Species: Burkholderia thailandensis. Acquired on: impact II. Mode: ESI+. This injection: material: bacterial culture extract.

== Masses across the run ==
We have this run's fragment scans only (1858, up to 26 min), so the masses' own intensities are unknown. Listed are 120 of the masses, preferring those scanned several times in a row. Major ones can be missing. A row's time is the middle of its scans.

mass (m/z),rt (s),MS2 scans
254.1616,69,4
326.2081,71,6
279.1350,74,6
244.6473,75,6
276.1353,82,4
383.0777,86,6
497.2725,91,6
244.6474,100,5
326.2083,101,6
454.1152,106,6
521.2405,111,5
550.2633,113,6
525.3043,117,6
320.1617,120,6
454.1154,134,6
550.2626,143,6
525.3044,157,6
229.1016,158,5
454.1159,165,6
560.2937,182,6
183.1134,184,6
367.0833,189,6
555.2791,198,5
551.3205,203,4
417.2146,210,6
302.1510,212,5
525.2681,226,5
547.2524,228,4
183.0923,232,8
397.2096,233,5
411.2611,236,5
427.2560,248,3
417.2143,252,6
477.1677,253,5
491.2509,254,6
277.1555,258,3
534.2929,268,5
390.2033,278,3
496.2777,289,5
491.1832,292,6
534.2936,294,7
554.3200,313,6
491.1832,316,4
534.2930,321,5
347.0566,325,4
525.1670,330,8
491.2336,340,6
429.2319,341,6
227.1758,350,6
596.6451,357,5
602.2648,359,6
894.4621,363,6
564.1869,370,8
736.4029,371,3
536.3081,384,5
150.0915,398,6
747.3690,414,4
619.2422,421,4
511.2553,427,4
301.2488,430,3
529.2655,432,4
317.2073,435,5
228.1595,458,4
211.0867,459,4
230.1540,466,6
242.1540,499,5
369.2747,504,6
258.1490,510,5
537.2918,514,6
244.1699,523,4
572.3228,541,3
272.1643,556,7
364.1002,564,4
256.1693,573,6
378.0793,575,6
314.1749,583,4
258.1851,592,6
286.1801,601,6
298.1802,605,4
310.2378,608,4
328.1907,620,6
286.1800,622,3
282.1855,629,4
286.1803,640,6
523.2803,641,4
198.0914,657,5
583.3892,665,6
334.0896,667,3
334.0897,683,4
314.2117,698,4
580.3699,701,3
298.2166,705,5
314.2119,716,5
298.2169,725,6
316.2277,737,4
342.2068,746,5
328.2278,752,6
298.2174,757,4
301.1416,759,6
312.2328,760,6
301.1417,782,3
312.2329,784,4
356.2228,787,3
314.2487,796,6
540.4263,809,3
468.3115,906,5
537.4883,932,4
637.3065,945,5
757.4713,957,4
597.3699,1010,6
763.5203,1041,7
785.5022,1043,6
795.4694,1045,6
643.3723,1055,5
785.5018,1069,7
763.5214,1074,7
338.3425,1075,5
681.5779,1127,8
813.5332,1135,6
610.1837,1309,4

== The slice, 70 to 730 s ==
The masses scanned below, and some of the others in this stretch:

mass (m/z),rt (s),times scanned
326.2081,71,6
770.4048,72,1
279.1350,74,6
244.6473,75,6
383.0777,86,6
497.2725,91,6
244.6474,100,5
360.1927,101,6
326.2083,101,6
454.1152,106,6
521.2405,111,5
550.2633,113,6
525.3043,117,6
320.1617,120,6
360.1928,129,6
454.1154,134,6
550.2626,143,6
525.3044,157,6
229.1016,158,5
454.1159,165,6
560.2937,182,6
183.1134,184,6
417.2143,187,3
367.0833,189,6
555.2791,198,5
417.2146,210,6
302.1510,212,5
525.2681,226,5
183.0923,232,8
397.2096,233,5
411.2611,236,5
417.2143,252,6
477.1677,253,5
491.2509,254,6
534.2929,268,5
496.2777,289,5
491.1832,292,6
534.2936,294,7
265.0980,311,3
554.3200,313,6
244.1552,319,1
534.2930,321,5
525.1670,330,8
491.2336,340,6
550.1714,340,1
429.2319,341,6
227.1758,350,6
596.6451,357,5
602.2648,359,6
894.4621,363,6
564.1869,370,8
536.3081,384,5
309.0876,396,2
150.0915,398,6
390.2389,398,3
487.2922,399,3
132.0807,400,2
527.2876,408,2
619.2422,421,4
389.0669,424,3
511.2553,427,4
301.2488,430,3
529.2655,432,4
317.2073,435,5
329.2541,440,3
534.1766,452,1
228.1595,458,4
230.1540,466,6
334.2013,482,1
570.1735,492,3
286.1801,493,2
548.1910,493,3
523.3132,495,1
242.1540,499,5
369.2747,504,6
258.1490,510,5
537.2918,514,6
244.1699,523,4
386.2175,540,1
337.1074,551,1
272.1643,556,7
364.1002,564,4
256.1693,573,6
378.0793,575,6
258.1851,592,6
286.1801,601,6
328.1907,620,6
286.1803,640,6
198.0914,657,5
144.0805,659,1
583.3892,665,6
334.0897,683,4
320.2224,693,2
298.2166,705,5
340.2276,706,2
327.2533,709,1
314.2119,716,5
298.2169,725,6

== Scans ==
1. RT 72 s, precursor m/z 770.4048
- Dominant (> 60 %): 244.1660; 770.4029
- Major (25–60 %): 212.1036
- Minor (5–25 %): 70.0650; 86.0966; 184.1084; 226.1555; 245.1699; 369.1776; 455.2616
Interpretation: Likely formula C33H55N9O12 ([M+H]+, ion C33H56N9O12+). (p = 0.95).
Candidates for C33H55N9O12 [M+H]+, with the chance of each:
CCC(C)C(NC(=O)C(CC(=O)O)NC(=O)C(N)CO)C(=O)N1CCCC1C(=O)NC(CC(N)=O)C(=O)N1CCCC1C(=O)NC(CCCCN)C(=O)O (in silico) 6%
CC(C)CC(NC(=O)C(CC(=O)O)NC(=O)C(N)CO)C(=O)N1CCCC1C(=O)NC(CC(N)=O)C(=O)N1CCCC1C(=O)NC(CCCCN)C(=O)O (in silico) 4%
other 90%
Peak formulas, by exact mass:
m/z 770.4029 C33H56N9O12+ precursor
m/z 244.1660 C11H22N3O3+
m/z 226.1555 C11H20N3O2+
m/z 212.1036 C9H14N3O3+
m/z 184.1084 C8H14N3O2+
m/z 86.0966 C5H12N+
m/z 70.0650 C4H8N+

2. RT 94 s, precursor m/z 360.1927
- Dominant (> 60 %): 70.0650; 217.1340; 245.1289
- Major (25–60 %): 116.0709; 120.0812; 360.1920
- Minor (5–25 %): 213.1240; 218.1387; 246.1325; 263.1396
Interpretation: Ion formula C19H26N3O4+; adduct and structure open. Possibly formed in the source. (p = 1.00).
Peak formulas, by exact mass:
m/z 360.1920 C19H26N3O4+ precursor
m/z 263.1396 C14H19N2O3+
m/z 245.1289 C14H17N2O2+
m/z 217.1340 C13H17N2O+
m/z 213.1240 C10H17N2O3+
m/z 120.0812 C8H10N+
m/z 116.0709 C5H10NO2+
m/z 70.0650 C4H8N+

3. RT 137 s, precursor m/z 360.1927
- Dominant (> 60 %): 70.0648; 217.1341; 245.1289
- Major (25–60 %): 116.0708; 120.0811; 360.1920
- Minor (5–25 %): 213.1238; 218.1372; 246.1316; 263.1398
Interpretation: Ion formula C19H26N3O4+; adduct and structure open. Possibly formed in the source. (p = 1.00).
Peak formulas, by exact mass:
m/z 360.1920 C19H26N3O4+ precursor
m/z 263.1398 C14H19N2O3+
m/z 245.1289 C14H17N2O2+
m/z 217.1341 C13H17N2O+
m/z 213.1238 C10H17N2O3+
m/z 120.0811 C8H10N+
m/z 116.0708 C5H10NO2+
m/z 70.0648 C4H8N+

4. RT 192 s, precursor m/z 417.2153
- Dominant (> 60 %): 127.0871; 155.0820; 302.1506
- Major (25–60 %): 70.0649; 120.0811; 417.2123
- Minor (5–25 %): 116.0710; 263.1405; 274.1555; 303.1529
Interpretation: Likely formula C21H28N4O5 ([M+H]+, ion C21H29N4O5+). (p = 0.99). Class: Polypeptides.
Candidates for C21H28N4O5 [M+H]+, with the chance of each:
NCC(=O)N1CCCC1C(=O)NC(Cc1ccccc1)C(=O)N1CCCC1C(=O)O (in silico) 21%
other 79%
Peak formulas, by exact mass:
m/z 417.2123 C21H29N4O5+ precursor
m/z 302.1506 C16H20N3O3+
m/z 274.1555 C15H20N3O2+
m/z 263.1405 C14H19N2O3+
m/z 155.0820 C7H11N2O2+
m/z 127.0871 C6H11N2O+
m/z 120.0811 C8H10N+
m/z 116.0710 C5H10NO2+
m/z 70.0649 C4H8N+

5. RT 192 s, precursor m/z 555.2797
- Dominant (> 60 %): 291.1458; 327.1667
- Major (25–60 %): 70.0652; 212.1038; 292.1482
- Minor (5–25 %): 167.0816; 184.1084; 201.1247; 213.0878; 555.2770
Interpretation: Likely formula C24H38N6O9 ([M+H]+, ion C24H39N6O9+). (p = 0.99). Class: Polypeptides.
Peak formulas, by exact mass:
m/z 555.2770 C24H39N6O9+ precursor
m/z 212.1038 C9H14N3O3+
m/z 201.1247 C9H17N2O3+
m/z 184.1084 C8H14N3O2+
m/z 167.0816 C8H11N2O2+
m/z 70.0652 C4H8N+

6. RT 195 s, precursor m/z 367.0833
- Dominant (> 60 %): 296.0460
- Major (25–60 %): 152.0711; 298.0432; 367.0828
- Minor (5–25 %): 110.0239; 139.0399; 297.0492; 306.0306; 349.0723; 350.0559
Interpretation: Likely formula C14H20Cl2N2O5 ([M+H]+, ion C14H21Cl2N2O5+). (p = 0.98).
Candidates for C14H20Cl2N2O5 [M+H]+, with the chance of each:
CC(N)C(=O)NC1C2CC(O)CC(O)=C2C(=O)OC1(C)C(Cl)Cl 47%
CC(N)C(=O)NC1C2C(=C(O)CCC2O)C(=O)OC1(C)C(Cl)Cl 18%
other 35%
Peak formulas, by exact mass:
m/z 367.0828 C14H21Cl2N2O5+ precursor
m/z 350.0559 C14H18Cl2NO5+
m/z 349.0723 C14H19Cl2N2O4+
m/z 306.0306 C12H14Cl2NO4+
m/z 296.0460 C11H16Cl2NO4+
m/z 152.0711 C8H10NO2+
m/z 139.0399 C7H7O3+
m/z 110.0239 C5H4NO2+

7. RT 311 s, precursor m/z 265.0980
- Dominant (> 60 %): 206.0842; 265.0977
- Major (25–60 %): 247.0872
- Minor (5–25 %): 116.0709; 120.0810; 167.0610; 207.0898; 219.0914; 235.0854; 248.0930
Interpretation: Likely formula C16H12N2O2 ([M+H]+, ion C16H13N2O2+). (p = 0.99).
Candidates for C16H12N2O2 [M+H]+, with the chance of each:
Perlolyrine, OCc1ccc(-c2nccc3c2[nH]c2ccccc23)o1 43%
other 57%
Peak formulas, by exact mass:
m/z 265.0977 C16H13N2O2+ precursor
m/z 247.0872 C16H11N2O+
m/z 235.0854 C15H11N2O+
m/z 219.0914 C15H11N2+
m/z 206.0842 C14H10N2+•
m/z 167.0610 C11H7N2+

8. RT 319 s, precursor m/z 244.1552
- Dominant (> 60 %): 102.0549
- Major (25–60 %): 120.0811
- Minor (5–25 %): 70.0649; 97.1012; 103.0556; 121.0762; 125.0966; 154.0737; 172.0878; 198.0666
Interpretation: Ion formula C12H22NO4+; adduct and structure open. (p = 1.00).
Peak formulas, by exact mass:
m/z 172.0878 C12H12O+•
m/z 125.0966 C8H13O+
m/z 120.0811 C8H10N+
m/z 102.0549 C4H8NO2+
m/z 97.1012 C7H13+
m/z 70.0649 C4H8N+

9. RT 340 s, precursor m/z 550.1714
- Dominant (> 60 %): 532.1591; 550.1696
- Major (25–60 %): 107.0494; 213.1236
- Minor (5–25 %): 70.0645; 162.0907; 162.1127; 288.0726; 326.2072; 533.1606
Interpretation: Likely formula C22H35N3O7S3 ([M+H]+, ion C22H36N3O7S3+). (p = 0.96).
Peak formulas, by exact mass:
m/z 550.1696 C22H36N3O7S3+ precursor
m/z 532.1591 C22H34N3O6S3+
m/z 288.0726 C12H18NO3S2+
m/z 213.1236 C10H17N2O3+
m/z 162.1127 C7H16NO3+
m/z 162.0907 C10H12NO+
m/z 107.0494 C7H7O+
m/z 70.0645 C4H8N+

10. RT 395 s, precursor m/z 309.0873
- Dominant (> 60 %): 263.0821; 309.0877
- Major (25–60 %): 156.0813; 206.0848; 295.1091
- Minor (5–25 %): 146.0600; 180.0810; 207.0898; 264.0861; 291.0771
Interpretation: [M+H]+ of C17H12N2O4; best candidate, uncertain: Flazin, O=C(O)c1cc2c([nH]c3ccccc32)c(-c2ccc(CO)o2)n1. (p = 0.61).
Candidates for C17H12N2O4 [M+H]+, with the chance of each:
Flazin, O=C(O)c1cc2c([nH]c3ccccc32)c(-c2ccc(CO)o2)n1 61%
Chaetominedione, O=c1[nH]c(=O)c(-c2ccc(CO)o2)c2[nH]c3ccccc3cc1-2 10%
O=C1c2ncccc2-c2[nH]c(=O)c3cc(CO)c(CO)cc3c21 3%
other 26%
Peak formulas, by exact mass:
m/z 309.0877 C17H13N2O4+ precursor
m/z 291.0771 C17H11N2O3+
m/z 263.0821 C16H11N2O2+
m/z 206.0848 C14H10N2+•
m/z 180.0810 C13H10N+
m/z 156.0813 C11H10N+
m/z 146.0600 C9H8NO+

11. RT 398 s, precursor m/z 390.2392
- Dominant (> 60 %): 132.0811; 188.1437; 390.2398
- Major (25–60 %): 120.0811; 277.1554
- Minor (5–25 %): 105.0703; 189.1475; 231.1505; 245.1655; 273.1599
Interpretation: Best ion formula, uncertain: C21H32N3O4+. (p = 0.78).
Peak formulas, by exact mass:
m/z 390.2398 C21H32N3O4+ precursor
m/z 277.1554 C15H21N2O3+
m/z 273.1599 C16H21N2O2+
m/z 245.1655 C15H21N2O+
m/z 231.1505 C14H19N2O+
m/z 188.1437 C13H18N+
m/z 132.0811 C9H10N+
m/z 120.0811 C8H10N+
m/z 105.0703 C8H9+

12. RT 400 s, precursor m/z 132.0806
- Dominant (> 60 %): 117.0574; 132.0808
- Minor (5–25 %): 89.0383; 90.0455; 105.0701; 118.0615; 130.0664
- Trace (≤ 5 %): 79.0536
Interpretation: Ion formula C9H10N+; adduct and structure open. (p = 1.00).
Peak formulas, by exact mass:
m/z 132.0808 C9H10N+ precursor
m/z 117.0574 C8H7N+•
m/z 105.0701 C8H9+
m/z 89.0383 C7H5+

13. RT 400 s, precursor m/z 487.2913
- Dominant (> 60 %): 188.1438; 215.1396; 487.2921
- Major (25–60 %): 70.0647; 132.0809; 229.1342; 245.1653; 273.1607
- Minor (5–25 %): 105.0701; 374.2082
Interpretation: Likely formula C26H38N4O5 ([M+H]+, ion C26H39N4O5+). (p = 0.76).
Peak formulas, by exact mass:
m/z 487.2921 C26H39N4O5+ precursor
m/z 374.2082 C20H28N3O4+
m/z 273.1607 C16H21N2O2+
m/z 245.1653 C15H21N2O+
m/z 229.1342 C14H17N2O+
m/z 215.1396 C10H19N2O3+
m/z 188.1438 C13H18N+
m/z 132.0809 C9H10N+
m/z 105.0701 C8H9+
m/z 70.0647 C4H8N+

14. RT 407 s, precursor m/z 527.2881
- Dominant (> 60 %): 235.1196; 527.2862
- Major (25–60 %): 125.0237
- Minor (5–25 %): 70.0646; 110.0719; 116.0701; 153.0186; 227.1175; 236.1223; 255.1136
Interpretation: Small ions: 116.0701 C5H10NO2+, 70.0646 C4H8N+.

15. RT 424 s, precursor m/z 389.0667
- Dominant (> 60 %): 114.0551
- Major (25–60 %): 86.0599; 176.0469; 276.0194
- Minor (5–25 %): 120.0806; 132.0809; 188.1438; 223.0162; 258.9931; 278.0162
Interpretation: Likely formula C16H18Cl2N2O5 ([M+H]+, ion C16H19Cl2N2O5+). (p = 0.78).
Peak formulas, by exact mass:
m/z 276.0194 C11H12Cl2NO3+
m/z 258.9931 C11H9Cl2O3+
m/z 223.0162 C11H8ClO3+
m/z 188.1438 C13H18N+
m/z 176.0469 C7H11ClNO2+
m/z 132.0809 C9H10N+
m/z 120.0806 C8H10N+
m/z 114.0551 C5H8NO2+
m/z 86.0599 C4H8NO+

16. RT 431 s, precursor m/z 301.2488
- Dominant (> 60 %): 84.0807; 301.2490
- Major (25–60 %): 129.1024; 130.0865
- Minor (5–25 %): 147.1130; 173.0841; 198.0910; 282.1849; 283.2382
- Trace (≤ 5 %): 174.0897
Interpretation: [M+H]+ of C16H32N2O3: Lys-C10:0, CCCCCCCCCC(=O)NC(CCCCN)C(=O)O, or an isomer much like it. (p = 0.94).
Candidates for C16H32N2O3 [M+H]+, with the chance of each:
Lys-C10:0, CCCCCCCCCC(=O)NC(CCCCN)C(=O)O 32%
other 68%
Peak formulas, by exact mass:
m/z 301.2490 C16H33N2O3+ precursor
m/z 283.2382 C16H31N2O2+
m/z 147.1130 C6H15N2O2+
m/z 130.0865 C6H12NO2+
m/z 129.1024 C6H13N2O+
m/z 84.0807 C5H10N+

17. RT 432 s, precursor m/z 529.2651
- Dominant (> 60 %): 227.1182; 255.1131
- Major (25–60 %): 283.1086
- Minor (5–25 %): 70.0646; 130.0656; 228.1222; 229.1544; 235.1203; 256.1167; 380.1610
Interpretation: Best ion formula, uncertain: C27H37N4O7+. This ion alone may not settle the call. (p = 0.89).
Peak formulas, by exact mass:
m/z 380.1610 C21H22N3O4+
m/z 283.1086 C16H15N2O3+
m/z 255.1131 C15H15N2O2+
m/z 229.1544 C11H21N2O3+
m/z 227.1182 C14H15N2O+
m/z 130.0656 C9H8N+
m/z 70.0646 C4H8N+

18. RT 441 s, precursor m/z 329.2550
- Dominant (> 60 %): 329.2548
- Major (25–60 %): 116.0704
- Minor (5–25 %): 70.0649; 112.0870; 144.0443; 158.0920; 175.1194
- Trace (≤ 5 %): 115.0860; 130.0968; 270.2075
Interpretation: Tentatively C10:0 N-Acyl Arginine, CCCCCCCCCC(=O)NC(CCCNC(=N)N)C(=O)O or a related isomer (C16H32N4O3, [M+H]+). This structure is predicted, not taken from a compound database. (p = 0.50).
Peak formulas, by exact mass:
m/z 329.2548 C16H33N4O3+ precursor
m/z 270.2075 C15H28NO3+
m/z 175.1194 C6H15N4O2+
m/z 158.0920 C6H12N3O2+
m/z 144.0443 C9H6NO+
m/z 130.0968 C5H12N3O+
m/z 116.0704 C5H10NO2+
m/z 115.0860 C5H11N2O+
m/z 112.0870 C5H10N3+
m/z 70.0649 C4H8N+

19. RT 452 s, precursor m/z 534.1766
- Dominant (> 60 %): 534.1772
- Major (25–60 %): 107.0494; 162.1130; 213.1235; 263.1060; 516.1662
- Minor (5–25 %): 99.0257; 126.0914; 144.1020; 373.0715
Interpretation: Tentatively Burkholdac A, CSCCC1NC(=O)CC2C=CCCSSCC(NC1=O)C(=O)NC(C(C)C)C(O)CC(=O)O2 or a related isomer (C22H35N3O6S3, [M+H]+). (p = 0.50). Class: Peptidomimetics.
Candidates for C22H35N3O6S3 [M+H]+, with the chance of each:
Burkholdac A, CSCCC1NC(=O)CC2C=CCCSSCC(NC1=O)C(=O)NC(C(C)C)C(O)CC(=O)O2 24%
other 76%
Peak formulas, by exact mass:
m/z 534.1772 C22H36N3O6S3+ precursor
m/z 516.1662 C22H34N3O5S3+
m/z 373.0715 C15H21N2O3S3+
m/z 213.1235 C10H17N2O3+
m/z 162.1130 C7H16NO3+
m/z 144.1020 C7H14NO2+
m/z 126.0914 C7H12NO+
m/z 107.0494 C7H7O+
m/z 99.0257 C5H7S+

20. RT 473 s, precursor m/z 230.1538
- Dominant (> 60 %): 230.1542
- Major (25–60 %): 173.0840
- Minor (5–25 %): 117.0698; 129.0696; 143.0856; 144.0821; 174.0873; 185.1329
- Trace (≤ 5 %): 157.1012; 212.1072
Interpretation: Likely formula C15H19NO ([M+H]+, ion C15H20NO+). (p = 0.96).
Peak formulas, by exact mass:
m/z 230.1542 C15H20NO+ precursor
m/z 185.1329 C14H17+
m/z 173.0840 C11H11NO+•
m/z 157.1012 C12H13+
m/z 143.0856 C11H11+
m/z 129.0696 C10H9+
m/z 117.0698 C9H9+

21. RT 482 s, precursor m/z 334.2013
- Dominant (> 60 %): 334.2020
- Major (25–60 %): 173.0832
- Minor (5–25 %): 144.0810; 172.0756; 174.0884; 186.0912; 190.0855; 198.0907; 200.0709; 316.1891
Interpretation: Likely formula C19H27NO4 ([M+H]+, ion C19H28NO4+). (p = 0.76).
Peak formulas, by exact mass:
m/z 334.2020 C19H28NO4+ precursor
m/z 316.1891 C19H26NO3+
m/z 190.0855 C11H12NO2+
m/z 186.0912 C12H12NO+
m/z 173.0832 C11H11NO+•
m/z 172.0756 C11H10NO+
m/z 144.0810 C10H10N+

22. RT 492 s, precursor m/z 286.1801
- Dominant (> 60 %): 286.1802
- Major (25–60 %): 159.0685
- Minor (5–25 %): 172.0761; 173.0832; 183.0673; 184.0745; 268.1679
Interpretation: Likely formula C18H23NO2 ([M+H]+, ion C18H24NO2+). (p = 1.00). Class: Quinolines and derivatives.
Candidates for C18H23NO2 [M+H]+, with the chance of each:
CCCCCCC(=O)CCc1cc(=O)c2ccccc2[nH]1 (in silico) 15%
3-methyl-2-octanoyl-1H-quinolin-4-one, CCCCCCCC(=O)c1[nH]c2ccccc2c(=O)c1C 6%
CC(=O)CCCCCCCc1cc(=O)c2ccccc2[nH]1 3%
other 76%
Peak formulas, by exact mass:
m/z 286.1802 C18H24NO2+ precursor
m/z 268.1679 C18H22NO+
m/z 183.0673 C12H9NO+•
m/z 173.0832 C11H11NO+•
m/z 172.0761 C11H10NO+
m/z 159.0685 C10H9NO+•

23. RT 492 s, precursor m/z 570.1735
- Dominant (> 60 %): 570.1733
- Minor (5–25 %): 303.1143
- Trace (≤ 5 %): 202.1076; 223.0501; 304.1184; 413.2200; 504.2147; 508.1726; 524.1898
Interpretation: Likely formula C23H37N3O6S3 ([M+Na]+, ion C23H37N3NaO6S3+). (p = 0.91). Class: Peptidomimetics. This ion alone may not settle the call.
Peak formulas, by exact mass:
m/z 570.1733 C23H37N3NaO6S3+ precursor
m/z 524.1898 C22H35N3NaO6S2+
m/z 508.1726 C22H35N3NaO3S3+
m/z 504.2147 C23H35N3NaO6S+
m/z 413.2200 C22H37O3S2+
m/z 202.1076 C9H16NO4+

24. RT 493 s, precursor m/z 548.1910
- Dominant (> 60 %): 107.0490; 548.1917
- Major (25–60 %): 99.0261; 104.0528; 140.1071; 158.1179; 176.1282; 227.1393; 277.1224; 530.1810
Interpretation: Appears at about the same time as scan 23, and together they fit one molecule, C23H37N3O6S3, as [M+Na]+ there and [M+H]+ here. So this ion is probably C23H38N3O6S3+.
Peak formulas, by exact mass:
m/z 548.1917 C23H38N3O6S3+ precursor
m/z 530.1810 C23H36N3O5S3+
m/z 227.1393 C11H19N2O3+
m/z 176.1282 C8H18NO3+
m/z 158.1179 C8H16NO2+
m/z 140.1071 C8H14NO+
m/z 107.0490 C7H7O+
m/z 104.0528 C4H10NS+
m/z 99.0261 C5H7S+

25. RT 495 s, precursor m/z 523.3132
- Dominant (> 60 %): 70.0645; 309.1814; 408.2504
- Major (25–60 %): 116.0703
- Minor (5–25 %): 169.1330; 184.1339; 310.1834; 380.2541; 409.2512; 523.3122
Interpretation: Likely formula C26H42N4O7 ([M+H]+, ion C26H43N4O7+). (p = 0.96).
Peak formulas, by exact mass:
m/z 523.3122 C26H43N4O7+ precursor
m/z 408.2504 C21H34N3O5+
m/z 380.2541 C20H34N3O4+
m/z 309.1814 C16H25N2O4+
m/z 184.1339 C10H18NO2+
m/z 169.1330 C9H17N2O+
m/z 116.0703 C5H10NO2+
m/z 70.0645 C4H8N+

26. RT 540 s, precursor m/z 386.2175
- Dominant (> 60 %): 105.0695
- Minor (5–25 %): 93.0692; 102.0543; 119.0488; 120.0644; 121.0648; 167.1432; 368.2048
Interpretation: Best ion formula, uncertain: C19H32NO7+. (p = 0.50).
Peak formulas, by exact mass:
m/z 368.2048 C19H30NO6+
m/z 167.1432 C11H19O+
m/z 121.0648 C8H9O+
m/z 120.0644 C4H10NO3+
m/z 119.0488 C8H7O+
m/z 105.0695 C8H9+
m/z 102.0543 C4H8NO2+
m/z 93.0692 C7H9+

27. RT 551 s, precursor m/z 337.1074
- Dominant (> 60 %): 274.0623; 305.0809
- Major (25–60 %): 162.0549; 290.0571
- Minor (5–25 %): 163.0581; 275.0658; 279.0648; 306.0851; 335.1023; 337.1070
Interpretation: Ion formula C20H17O5+; adduct and structure open. (p = 0.97).
Peak formulas, by exact mass:
m/z 305.0809 C19H13O4+
m/z 290.0571 C18H10O4+•
m/z 279.0648 C17H11O4+
m/z 274.0623 C18H10O3+•

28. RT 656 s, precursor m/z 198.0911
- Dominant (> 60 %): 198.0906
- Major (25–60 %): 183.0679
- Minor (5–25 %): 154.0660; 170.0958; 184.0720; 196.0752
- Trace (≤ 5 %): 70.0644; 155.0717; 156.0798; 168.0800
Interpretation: Ion formula C13H12NO+; adduct and structure open. (p = 1.00).
Peak formulas, by exact mass:
m/z 198.0906 C13H12NO+ precursor
m/z 183.0679 C12H9NO+•
m/z 170.0958 C12H12N+
m/z 168.0800 C12H10N+
m/z 156.0798 C11H10N+
m/z 154.0660 C11H8N+

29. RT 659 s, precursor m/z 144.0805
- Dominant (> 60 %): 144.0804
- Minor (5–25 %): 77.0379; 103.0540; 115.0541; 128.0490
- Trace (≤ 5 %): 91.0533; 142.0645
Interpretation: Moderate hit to 2-Methylquinoline, c12ccccc1ccc(C)n2; C10H9N as [M+H]+. The formula is firmer than the structure.
Peak formulas, by exact mass:
m/z 144.0804 C10H10N+ precursor
m/z 128.0490 C9H6N+
m/z 115.0541 C9H7+
m/z 103.0540 C8H7+
m/z 91.0533 C7H7+
m/z 77.0379 C6H5+

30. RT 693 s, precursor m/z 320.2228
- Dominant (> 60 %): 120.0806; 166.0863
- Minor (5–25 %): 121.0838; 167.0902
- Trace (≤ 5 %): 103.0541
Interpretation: Likely formula C19H29NO3 ([M+H]+, ion C19H30NO3+). (p = 1.00). Class: Carboxylic acids and derivatives.
Peak formulas, by exact mass:
m/z 166.0863 C9H12NO2+
m/z 120.0806 C8H10N+
m/z 103.0541 C8H7+

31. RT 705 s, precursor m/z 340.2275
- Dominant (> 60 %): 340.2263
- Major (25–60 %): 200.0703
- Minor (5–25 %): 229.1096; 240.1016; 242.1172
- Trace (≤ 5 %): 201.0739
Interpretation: Likely formula C22H29NO2 ([M+H]+, ion C22H30NO2+). (p = 0.80).
Peak formulas, by exact mass:
m/z 340.2263 C22H30NO2+ precursor
m/z 242.1172 C15H16NO2+
m/z 240.1016 C15H14NO2+
m/z 229.1096 C14H15NO2+•
m/z 200.0703 C12H10NO2+

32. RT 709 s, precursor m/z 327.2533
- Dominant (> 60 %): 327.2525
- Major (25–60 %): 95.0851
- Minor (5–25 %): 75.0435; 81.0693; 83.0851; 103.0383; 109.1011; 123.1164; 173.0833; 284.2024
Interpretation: Best ion formula, uncertain: C19H35O4+. (p = 0.85).
Peak formulas, by exact mass:
m/z 327.2525 C19H35O4+ precursor
m/z 123.1164 C9H15+
m/z 109.1011 C8H13+
m/z 103.0383 C4H7O3+
m/z 95.0851 C7H11+
m/z 83.0851 C6H11+
m/z 81.0693 C6H9+
m/z 75.0435 C3H7O2+

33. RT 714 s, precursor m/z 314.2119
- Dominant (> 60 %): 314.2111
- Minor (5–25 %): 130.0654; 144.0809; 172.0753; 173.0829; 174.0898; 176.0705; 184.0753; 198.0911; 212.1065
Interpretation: Candidate ion formulas, none certain: C20H28NO2+, score 0.83. Top candidate: [M+H]+ of C20H27NO2. Assuming C20H28NO2+: fragment formulas: 212.1065 C14H14NO+, 198.0911 C13H12NO+, 184.0753 C12H10NO+, 176.0705 C10H10NO2+, 172.0753 C11H10NO+, 144.0809 C10H10N+, 130.0654 C9H8N+.

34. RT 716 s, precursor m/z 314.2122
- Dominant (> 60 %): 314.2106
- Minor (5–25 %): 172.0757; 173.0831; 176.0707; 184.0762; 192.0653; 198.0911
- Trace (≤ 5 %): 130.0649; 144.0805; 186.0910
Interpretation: Candidate ion formulas, none certain: C20H28NO2+, score 0.72. Top candidate: [M+H]+ of C20H27NO2. Assuming C20H28NO2+: assigned ions: 198.0911 C13H12NO+, 186.0910 C12H12NO+, 184.0762 C12H10NO+, 176.0707 C10H10NO2+, 172.0757 C11H10NO+, 144.0805 C10H10N+, 130.0649 C9H8N+.

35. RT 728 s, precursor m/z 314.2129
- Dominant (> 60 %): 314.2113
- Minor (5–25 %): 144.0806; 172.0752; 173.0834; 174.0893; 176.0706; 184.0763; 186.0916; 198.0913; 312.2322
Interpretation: Candidate ion formulas, none certain: C20H28NO2+, score 0.80. Top candidate: [M+H]+ of C20H27NO2. Assuming C20H28NO2+: assigned product ions: 198.0913 C13H12NO+, 186.0916 C12H12NO+, 184.0763 C12H10NO+, 176.0706 C10H10NO2+, 172.0752 C11H10NO+, 144.0806 C10H10N+.

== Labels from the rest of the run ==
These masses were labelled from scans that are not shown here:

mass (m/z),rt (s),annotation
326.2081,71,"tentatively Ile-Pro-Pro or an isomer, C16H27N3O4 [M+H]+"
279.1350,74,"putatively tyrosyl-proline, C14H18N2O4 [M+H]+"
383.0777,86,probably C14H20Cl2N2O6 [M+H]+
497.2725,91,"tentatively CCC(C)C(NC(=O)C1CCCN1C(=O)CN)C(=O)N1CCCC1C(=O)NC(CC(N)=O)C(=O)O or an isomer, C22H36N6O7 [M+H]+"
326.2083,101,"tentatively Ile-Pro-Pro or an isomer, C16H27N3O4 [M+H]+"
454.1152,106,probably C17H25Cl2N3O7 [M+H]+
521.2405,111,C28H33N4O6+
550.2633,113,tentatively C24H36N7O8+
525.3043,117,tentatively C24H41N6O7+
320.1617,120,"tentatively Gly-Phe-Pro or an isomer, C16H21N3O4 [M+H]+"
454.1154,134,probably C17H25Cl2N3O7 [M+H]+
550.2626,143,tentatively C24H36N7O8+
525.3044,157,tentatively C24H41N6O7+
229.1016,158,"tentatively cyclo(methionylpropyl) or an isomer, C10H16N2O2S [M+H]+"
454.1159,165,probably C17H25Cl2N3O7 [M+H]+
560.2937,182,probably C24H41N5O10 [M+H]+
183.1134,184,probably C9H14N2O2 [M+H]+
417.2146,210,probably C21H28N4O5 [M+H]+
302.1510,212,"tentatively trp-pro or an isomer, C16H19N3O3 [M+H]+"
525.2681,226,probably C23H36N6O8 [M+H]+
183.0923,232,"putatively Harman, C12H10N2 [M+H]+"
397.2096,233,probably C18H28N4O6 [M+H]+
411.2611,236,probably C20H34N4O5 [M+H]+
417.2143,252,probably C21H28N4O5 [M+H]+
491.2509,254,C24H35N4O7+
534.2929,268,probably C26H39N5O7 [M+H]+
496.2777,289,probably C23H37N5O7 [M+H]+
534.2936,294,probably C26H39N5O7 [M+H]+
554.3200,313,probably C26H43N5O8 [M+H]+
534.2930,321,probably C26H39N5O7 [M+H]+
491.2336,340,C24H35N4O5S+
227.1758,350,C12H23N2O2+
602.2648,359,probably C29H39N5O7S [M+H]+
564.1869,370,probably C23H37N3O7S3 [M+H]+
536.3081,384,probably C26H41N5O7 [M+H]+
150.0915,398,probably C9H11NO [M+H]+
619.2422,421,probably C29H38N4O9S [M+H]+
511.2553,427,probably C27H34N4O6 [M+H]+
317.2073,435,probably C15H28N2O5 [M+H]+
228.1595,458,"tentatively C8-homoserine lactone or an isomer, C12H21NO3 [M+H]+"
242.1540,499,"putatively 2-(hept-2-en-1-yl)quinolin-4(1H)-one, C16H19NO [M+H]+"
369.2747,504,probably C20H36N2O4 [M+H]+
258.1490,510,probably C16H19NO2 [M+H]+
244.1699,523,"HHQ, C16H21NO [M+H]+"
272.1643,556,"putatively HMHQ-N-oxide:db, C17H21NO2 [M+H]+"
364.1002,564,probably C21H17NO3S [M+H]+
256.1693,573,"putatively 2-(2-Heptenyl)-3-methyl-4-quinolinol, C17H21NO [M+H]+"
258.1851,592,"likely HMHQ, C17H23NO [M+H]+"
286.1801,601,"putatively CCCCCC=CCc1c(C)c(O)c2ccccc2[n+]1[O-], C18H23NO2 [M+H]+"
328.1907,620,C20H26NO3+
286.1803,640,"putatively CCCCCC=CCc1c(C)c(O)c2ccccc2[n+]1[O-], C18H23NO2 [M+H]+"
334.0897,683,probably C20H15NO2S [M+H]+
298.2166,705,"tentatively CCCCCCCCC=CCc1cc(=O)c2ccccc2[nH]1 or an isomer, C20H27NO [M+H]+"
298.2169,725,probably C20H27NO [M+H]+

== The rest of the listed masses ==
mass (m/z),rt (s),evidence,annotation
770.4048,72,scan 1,probably C33H55N9O12 [M+H]+
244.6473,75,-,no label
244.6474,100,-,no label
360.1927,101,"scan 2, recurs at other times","C19H26N3O4+ (perhaps background, or a peak's tail)"
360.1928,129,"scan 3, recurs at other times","C19H26N3O4+ (perhaps background, or a peak's tail)"
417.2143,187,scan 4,probably C21H28N4O5 [M+H]+
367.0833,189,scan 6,probably C14H20Cl2N2O5 [M+H]+
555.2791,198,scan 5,probably C24H38N6O9 [M+H]+
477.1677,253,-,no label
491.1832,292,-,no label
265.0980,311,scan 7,probably C16H12N2O2 [M+H]+
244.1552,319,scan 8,C12H22NO4+
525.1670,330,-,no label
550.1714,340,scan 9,probably C22H35N3O7S3 [M+H]+
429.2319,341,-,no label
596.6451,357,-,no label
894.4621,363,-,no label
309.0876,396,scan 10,"tentatively Flazin, C17H12N2O4 [M+H]+"
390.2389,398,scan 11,tentatively C21H32N3O4+
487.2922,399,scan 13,probably C26H38N4O5 [M+H]+
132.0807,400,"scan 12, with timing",probably [M+H-H2O]+ of the molecule that gives 150.0915 (C9H11NO)
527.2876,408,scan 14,no label
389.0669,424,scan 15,probably C16H18Cl2N2O5 [M+H]+
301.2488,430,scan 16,"Lys-C10:0 or an isomer, C16H32N2O3 [M+H]+"
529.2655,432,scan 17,tentatively C27H37N4O7+
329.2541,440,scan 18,"tentatively C10:0 N-Acyl Arginine or an isomer, C16H32N4O3 [M+H]+"
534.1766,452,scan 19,"tentatively Burkholdac A or an isomer, C22H35N3O6S3 [M+H]+"
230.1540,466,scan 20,probably C15H19NO [M+H]+
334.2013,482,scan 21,probably C19H27NO4 [M+H]+
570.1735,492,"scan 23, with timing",probably [M+Na]+ of the molecule that gives 548.1910 (C23H37N3O6S3)
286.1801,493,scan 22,probably C18H23NO2 [M+H]+
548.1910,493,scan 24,probably C23H37N3O6S3 [M+H]+
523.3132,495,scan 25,probably C26H42N4O7 [M+H]+
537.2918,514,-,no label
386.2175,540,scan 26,tentatively C19H32NO7+
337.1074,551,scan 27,C20H17O5+
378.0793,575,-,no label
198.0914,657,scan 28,C13H12NO+
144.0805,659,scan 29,"tentatively 2-Methylquinoline or an isomer, C10H9N [M+H]+"
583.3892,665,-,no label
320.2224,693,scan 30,probably C19H29NO3 [M+H]+
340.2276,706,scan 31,probably C22H29NO2 [M+H]+
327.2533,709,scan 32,tentatively C19H35O4+
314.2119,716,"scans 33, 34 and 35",no label

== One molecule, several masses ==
- At 398 s, 2 masses probably come from one molecule, C9H11NO: 150.0915 [M+H]+ and 132.0807 [M+H-H2O]+.
- At 493 s, 2 masses probably come from one molecule, C23H37N3O6S3: 548.1910 [M+H]+ and 570.1735 [M+Na]+.